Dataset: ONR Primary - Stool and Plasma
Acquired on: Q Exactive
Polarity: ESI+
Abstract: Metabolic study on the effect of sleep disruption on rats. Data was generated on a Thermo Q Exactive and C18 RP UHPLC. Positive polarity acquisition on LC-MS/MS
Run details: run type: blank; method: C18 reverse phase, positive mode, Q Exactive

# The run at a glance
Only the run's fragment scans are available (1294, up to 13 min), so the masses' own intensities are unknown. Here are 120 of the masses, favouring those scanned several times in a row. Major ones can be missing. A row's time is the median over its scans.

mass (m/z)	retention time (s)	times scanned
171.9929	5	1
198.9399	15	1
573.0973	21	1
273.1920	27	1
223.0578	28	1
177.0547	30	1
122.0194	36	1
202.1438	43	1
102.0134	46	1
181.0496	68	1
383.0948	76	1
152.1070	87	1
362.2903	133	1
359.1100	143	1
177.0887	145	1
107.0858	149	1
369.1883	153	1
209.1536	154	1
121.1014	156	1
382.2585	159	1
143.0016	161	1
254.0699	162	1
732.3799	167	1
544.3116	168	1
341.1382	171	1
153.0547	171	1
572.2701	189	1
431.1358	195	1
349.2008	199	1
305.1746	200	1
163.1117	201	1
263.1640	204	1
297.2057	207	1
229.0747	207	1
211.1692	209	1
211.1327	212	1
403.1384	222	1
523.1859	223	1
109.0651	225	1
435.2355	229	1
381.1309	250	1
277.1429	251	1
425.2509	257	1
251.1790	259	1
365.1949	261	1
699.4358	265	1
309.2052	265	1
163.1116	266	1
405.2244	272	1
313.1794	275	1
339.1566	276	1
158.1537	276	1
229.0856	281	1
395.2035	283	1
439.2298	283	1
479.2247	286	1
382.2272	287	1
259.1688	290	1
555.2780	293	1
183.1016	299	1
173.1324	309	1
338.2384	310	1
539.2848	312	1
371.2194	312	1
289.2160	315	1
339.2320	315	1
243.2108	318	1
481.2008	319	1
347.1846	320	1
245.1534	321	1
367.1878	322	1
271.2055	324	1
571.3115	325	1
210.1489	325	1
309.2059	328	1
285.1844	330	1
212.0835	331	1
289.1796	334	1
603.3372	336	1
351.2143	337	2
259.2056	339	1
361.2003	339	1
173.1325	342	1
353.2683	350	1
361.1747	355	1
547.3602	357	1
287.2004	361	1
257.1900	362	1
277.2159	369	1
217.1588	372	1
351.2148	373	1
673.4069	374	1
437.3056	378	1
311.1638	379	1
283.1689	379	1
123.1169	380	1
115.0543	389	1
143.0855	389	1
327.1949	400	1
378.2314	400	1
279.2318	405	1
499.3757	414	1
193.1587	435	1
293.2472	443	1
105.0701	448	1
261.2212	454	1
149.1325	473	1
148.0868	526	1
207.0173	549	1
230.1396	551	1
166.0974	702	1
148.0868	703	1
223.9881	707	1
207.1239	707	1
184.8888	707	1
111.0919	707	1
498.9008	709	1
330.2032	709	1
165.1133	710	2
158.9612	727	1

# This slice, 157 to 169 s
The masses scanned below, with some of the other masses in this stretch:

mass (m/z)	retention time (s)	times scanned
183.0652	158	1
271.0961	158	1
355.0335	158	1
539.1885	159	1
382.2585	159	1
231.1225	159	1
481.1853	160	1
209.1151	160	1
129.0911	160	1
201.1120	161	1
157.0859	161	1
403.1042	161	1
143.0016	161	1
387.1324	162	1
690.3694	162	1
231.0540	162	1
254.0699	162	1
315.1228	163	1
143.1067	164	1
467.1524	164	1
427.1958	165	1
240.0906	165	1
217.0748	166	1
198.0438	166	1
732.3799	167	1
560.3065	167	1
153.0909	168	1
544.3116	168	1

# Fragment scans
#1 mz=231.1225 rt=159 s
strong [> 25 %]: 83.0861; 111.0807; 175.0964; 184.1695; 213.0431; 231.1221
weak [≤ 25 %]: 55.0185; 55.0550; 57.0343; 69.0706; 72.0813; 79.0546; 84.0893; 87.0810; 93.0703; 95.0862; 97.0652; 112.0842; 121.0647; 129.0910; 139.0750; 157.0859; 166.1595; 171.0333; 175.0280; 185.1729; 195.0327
The ion is C11H19O5+. Estimated probability 0.99.
Annotated peaks: 231.1221 = C11H19O5+ (precursor); 175.0964 = C8H15O4+ loss of C3H4O; 157.0859 = C8H13O3+ loss of C3H6O2; 139.0750 = C8H11O2+ loss of C3H8O3; 129.0910 = C7H13O2+; 111.0807 = C7H11O+; 95.0862 = C7H11+; 93.0703 = C7H9+; 83.0861 = C6H11+; 69.0706 = C5H9+; 57.0343 = C3H5O+; 55.0550 = C4H7+
Ranked candidates for C11H18O5 [M+H]+: 8-(oxiran-2-ylmethoxy)-8-oxooctanoic acid, O=C(O)CCCCCCC(=O)OCC1CO1, p=0.26; something else, p=0.74

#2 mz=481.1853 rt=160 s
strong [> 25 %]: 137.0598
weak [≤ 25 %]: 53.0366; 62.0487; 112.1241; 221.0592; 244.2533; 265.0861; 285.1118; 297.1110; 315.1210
Best ion formula, uncertain: C27H29O8+. Estimated probability 0.86.
Annotated peaks: 285.1118 = C17H17O4+; 265.0861 = C17H13O3+; 221.0592 = C15H9O2+; 137.0598 = C8H9O2+

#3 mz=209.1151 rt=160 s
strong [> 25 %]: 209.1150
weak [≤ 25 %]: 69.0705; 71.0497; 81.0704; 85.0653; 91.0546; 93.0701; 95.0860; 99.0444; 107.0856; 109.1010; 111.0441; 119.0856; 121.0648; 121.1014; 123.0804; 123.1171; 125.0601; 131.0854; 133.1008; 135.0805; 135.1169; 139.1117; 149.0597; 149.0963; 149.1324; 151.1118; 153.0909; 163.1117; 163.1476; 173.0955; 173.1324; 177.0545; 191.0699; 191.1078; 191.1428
Best ion formula, uncertain: C10H18NaO3+. This spectrum alone may not be enough to confirm it. Estimated probability 0.73.
Annotated peaks: 209.1150 = C10H18NaO3+ (precursor); 153.0909 = C9H13O2+; 151.1118 = C10H15O+; 149.0963 = C10H13O+; 139.1117 = C9H15O+ loss of CH3NaO2; 135.1169 = C10H15+; 135.0805 = C9H11O+; 133.1008 = C10H13+; 131.0854 = C10H11+; 125.0601 = C7H9O2+; 123.1171 = C9H15+ loss of CH3NaO3; 123.0804 = C8H11O+; 121.1014 = C9H13+; 121.0648 = C8H9O+; 119.0856 = C9H11+; 111.0441 = C6H7O2+; 109.1010 = C8H13+; 107.0856 = C8H11+; 99.0444 = C5H7O2+; 95.0860 = C7H11+; 93.0701 = C7H9+; 91.0546 = C7H7+; 85.0653 = C5H9O+; 81.0704 = C6H9+; 71.0497 = C4H7O+; 69.0705 = C5H9+

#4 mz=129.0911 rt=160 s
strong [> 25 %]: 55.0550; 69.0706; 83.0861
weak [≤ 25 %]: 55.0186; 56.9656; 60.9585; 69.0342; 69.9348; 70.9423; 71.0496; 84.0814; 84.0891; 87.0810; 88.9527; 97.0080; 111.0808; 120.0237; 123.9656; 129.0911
Likely formula C7H12O2 ([M+H]+, ion C7H13O2+). Estimated probability 0.92. Likely class: Lactones.
Annotated peaks: 129.0911 = C7H13O2+ (precursor); 111.0808 = C7H11O+ loss of H2O; 87.0810 = C5H11O+ loss of C2H2O; 83.0861 = C6H11+ loss of CH2O2; 69.0706 = C5H9+ loss of C2H4O2; 55.0550 = C4H7+ loss of C3H6O2; 55.0186 = C3H3O+ loss of C4H10O
Ranked candidates for C7H12O2 [M+H]+: CCC1CCCC(=O)O1, p=0.04; 4-butan-2-yloxetan-2-one, CCC(C)C1CC(=O)O1, p=0.04; CC1CCC(=O)OC1C, p=0.04; something else, p=0.88

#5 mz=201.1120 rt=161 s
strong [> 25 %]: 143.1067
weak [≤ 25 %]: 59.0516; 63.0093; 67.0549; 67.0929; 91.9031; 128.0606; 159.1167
Best ion formula, uncertain: C10H17O4+. Estimated probability 0.84.
Annotated peaks: 143.1067 = C8H15O2+ loss of C2H2O2; 67.0549 = C5H7+

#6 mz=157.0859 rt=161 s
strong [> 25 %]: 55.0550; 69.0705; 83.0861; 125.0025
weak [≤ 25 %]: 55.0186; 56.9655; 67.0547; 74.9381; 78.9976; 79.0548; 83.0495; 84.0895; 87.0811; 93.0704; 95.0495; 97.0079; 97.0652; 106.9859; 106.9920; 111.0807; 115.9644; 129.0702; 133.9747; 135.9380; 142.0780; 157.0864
The ion is C8H13O3+. Estimated probability 1.00.
Annotated peaks: 157.0864 = C8H13O3+ (precursor); 111.0807 = C7H11O+ loss of CH2O2; 93.0704 = C7H9+ loss of CH2O2 + H2O; 87.0811 = C5H11O+ loss of C3H2O2; 83.0861 = C6H11+ loss of C2H2O3; 69.0705 = C5H9+ loss of C3H4O3; 55.0550 = C4H7+; 55.0186 = C3H3O+
Ranked candidates: Suberic acid, O=C(O)CCCCCCC(=O)O as [M+H-H2O]+, p=0.19; 3,3,5-trimethyloxane-2,6-dione, CC1CC(C)(C)C(=O)OC1=O as [M+H]+, p=0.08; 3-ethyl-3-methyloxane-2,6-dione, CCC1(C)CCC(=O)OC1=O as [M+H]+, p=0.07; 3,3-dimethyloxepane-2,7-dione, CC1(C)CCCC(=O)OC1=O as [M+H]+, p=0.06; something else, p=0.60

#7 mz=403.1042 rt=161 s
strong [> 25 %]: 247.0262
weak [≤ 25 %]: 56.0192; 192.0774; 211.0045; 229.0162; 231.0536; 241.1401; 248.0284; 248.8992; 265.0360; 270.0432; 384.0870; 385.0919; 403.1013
Reads as iron adduct ion (FeC16H27O8+). Estimated probability 0.64.

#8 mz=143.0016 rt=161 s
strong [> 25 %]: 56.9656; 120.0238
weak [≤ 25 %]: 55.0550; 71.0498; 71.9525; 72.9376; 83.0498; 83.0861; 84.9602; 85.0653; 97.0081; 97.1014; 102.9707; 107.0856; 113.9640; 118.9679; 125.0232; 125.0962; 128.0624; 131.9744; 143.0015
Likely inorganic or metal-containing ion. Estimated probability 0.80.

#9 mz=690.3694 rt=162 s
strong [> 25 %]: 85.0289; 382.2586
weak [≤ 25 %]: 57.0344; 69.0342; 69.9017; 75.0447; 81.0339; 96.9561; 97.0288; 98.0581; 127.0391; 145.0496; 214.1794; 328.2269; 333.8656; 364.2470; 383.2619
Low-mass fragments fit 145.0496 C6H9O4+, 127.0391 C6H7O3+, 97.0288 C5H5O2+, 85.0289 C4H5O2+. Formula: undetermined. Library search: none.

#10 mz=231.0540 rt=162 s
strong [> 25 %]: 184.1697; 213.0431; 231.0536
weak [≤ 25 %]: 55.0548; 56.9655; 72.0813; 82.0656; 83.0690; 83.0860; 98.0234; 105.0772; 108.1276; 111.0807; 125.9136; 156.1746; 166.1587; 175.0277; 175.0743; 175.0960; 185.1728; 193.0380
Likely metal adduct ion. A better scan would help confirm this. Estimated probability 0.93.

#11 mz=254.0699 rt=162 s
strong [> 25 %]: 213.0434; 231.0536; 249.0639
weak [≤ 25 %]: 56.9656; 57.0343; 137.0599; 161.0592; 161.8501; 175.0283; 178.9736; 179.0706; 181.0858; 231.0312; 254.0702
Likely metal adduct ion. Estimated probability 0.73.

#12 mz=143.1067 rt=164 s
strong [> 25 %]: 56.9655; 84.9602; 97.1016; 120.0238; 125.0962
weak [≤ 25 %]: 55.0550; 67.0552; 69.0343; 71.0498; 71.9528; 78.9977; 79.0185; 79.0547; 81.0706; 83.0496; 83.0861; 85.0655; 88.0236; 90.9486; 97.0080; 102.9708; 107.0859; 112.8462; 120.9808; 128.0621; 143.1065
Likely formula C8H14O2 ([M+H]+, ion C8H15O2+). Some main peaks are unassigned, so the spectrum may be mixed.

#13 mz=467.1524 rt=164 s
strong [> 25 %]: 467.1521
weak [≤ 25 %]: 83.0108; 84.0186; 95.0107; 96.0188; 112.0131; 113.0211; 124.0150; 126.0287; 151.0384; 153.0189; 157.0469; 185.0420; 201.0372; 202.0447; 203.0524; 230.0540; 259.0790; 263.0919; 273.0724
Likely formula C20H28O11 ([M+Na]+, ion C20H28NaO11+). Estimated probability 0.95.
Annotated peaks: 467.1521 = C20H28NaO11+ (precursor); 263.0919 = C14H15O5+; 259.0790 = C9H16NaO7+; 203.0524 = C6H12NaO6+; 201.0372 = C6H10NaO6+; 185.0420 = C6H10NaO5+; 157.0469 = C5H10NaO4+; 153.0189 = C7H5O4+; 151.0384 = C8H7O3+; 124.0150 = C6H4O3+•; 113.0211 = C3H6NaO3+; 95.0107 = C3H4NaO2+; 83.0108 = C2H4NaO2+
Ranked candidates for C20H28O11 [M+Na]+: COC(=O)C=Cc1ccc(OC(CO)COC2OC(CO)C(O)C(O)C2O)c(OC)c1 (in silico), p=0.11; something else, p=0.89

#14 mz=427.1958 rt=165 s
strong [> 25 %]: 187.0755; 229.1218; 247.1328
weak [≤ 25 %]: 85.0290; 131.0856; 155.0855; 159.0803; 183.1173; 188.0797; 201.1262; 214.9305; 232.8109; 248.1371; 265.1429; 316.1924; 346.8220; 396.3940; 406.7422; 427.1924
Likely formula C21H30O9 ([M+H]+, ion C21H31O9+). Estimated probability 0.91.
Annotated peaks: 427.1924 = C21H31O9+ (precursor); 265.1429 = C15H21O4+; 247.1328 = C15H19O3+; 229.1218 = C15H17O2+; 187.0755 = C12H11O2+; 183.1173 = C14H15+; 159.0803 = C11H11O+; 155.0855 = C12H11+; 131.0856 = C10H11+; 85.0290 = C4H5O2+

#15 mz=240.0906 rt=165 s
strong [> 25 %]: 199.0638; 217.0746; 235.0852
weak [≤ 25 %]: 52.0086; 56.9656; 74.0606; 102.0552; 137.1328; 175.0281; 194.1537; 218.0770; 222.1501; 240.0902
Likely metal adduct ion. Estimated probability 0.56.

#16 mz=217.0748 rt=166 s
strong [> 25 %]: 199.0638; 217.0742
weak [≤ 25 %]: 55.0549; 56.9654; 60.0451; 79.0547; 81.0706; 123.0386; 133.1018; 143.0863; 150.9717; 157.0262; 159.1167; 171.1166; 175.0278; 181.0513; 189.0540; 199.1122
Mass differences fit H2O to 199.0638. Low-mass fragments fit 79.0547 C6H7+. Formula: undetermined. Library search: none.

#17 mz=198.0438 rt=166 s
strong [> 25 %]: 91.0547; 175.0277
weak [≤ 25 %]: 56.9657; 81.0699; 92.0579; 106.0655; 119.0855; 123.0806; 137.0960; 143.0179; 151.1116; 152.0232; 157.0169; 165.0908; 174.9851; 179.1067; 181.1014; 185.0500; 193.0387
Low-mass fragments fit 91.0547 C7H7+. Often a marker: 91.0547 (benzyl or tropylium); isomers are possible. Formula: undetermined. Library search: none.

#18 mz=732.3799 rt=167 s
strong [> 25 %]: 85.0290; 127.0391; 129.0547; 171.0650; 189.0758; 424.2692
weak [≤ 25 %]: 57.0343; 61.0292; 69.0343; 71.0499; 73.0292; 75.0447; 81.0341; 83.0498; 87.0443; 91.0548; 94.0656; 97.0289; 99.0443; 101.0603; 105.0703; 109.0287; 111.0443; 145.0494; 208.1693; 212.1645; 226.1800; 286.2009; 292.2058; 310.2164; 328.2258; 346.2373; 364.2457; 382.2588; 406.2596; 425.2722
Best ion formula, uncertain: C35H58NO15+. Estimated probability 0.78.
Annotated peaks: 424.2692 = C23H38NO6+; 406.2596 = C23H36NO5+; 382.2588 = C21H36NO5+; 346.2373 = C21H32NO3+; 310.2164 = C21H28NO+; 212.1645 = C12H22NO2+; 189.0758 = C8H13O5+; 171.0650 = C8H11O4+; 145.0494 = C6H9O4+; 129.0547 = C6H9O3+; 127.0391 = C6H7O3+; 111.0443 = C6H7O2+; 109.0287 = C6H5O2+; 97.0289 = C5H5O2+; 94.0656 = C6H8N+; 91.0548 = C7H7+; 85.0290 = C4H5O2+; 83.0498 = C5H7O+; 81.0341 = C5H5O+; 75.0447 = C3H7O2+; 69.0343 = C4H5O+

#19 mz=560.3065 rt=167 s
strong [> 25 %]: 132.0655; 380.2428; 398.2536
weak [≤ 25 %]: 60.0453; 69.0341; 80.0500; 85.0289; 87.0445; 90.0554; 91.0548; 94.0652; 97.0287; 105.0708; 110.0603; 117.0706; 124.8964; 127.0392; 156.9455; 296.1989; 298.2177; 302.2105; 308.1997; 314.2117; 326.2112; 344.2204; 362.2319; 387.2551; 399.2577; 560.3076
Likely formula C27H45NO11 ([M+H]+, ion C27H46NO11+). Estimated probability 0.98.
Annotated peaks: 560.3076 = C27H46NO11+ (precursor); 398.2536 = C21H36NO6+; 380.2428 = C21H34NO5+; 298.2177 = C20H28NO+; 296.1989 = C17H28O4+•; 132.0655 = C5H10NO3+; 127.0392 = C6H7O3+; 97.0287 = C5H5O2+; 91.0548 = C7H7+; 90.0554 = C3H8NO2+; 85.0289 = C4H5O2+; 69.0341 = C4H5O+; 60.0453 = C2H6NO+

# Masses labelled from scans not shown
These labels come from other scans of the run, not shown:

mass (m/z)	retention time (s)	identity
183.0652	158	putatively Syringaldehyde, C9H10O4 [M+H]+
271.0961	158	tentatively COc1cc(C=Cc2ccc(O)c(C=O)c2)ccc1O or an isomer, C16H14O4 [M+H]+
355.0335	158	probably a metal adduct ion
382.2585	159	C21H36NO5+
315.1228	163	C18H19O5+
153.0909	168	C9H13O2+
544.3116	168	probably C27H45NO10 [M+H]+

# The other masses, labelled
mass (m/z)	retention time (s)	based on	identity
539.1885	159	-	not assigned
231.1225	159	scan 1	C11H19O5+
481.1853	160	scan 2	tentatively C27H29O8+
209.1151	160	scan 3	tentatively C10H18NaO3+
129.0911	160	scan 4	probably C7H12O2 [M+H]+
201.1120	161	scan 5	tentatively C10H17O4+
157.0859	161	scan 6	C8H13O3+
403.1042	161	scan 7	probably an iron adduct ion
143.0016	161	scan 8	probably an inorganic or metal-containing ion
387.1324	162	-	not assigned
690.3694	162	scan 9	not assigned
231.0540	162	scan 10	probably a metal adduct ion
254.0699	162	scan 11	probably a metal adduct ion
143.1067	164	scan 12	probably C8H14O2 [M+H]+ (the spectrum may be mixed)
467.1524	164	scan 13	probably C20H28O11 [M+Na]+
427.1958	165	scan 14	probably C21H30O9 [M+H]+
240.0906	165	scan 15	probably a metal adduct ion
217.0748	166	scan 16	not assigned
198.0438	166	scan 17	not assigned
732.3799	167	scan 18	tentatively C35H58NO15+
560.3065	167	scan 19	probably C27H45NO11 [M+H]+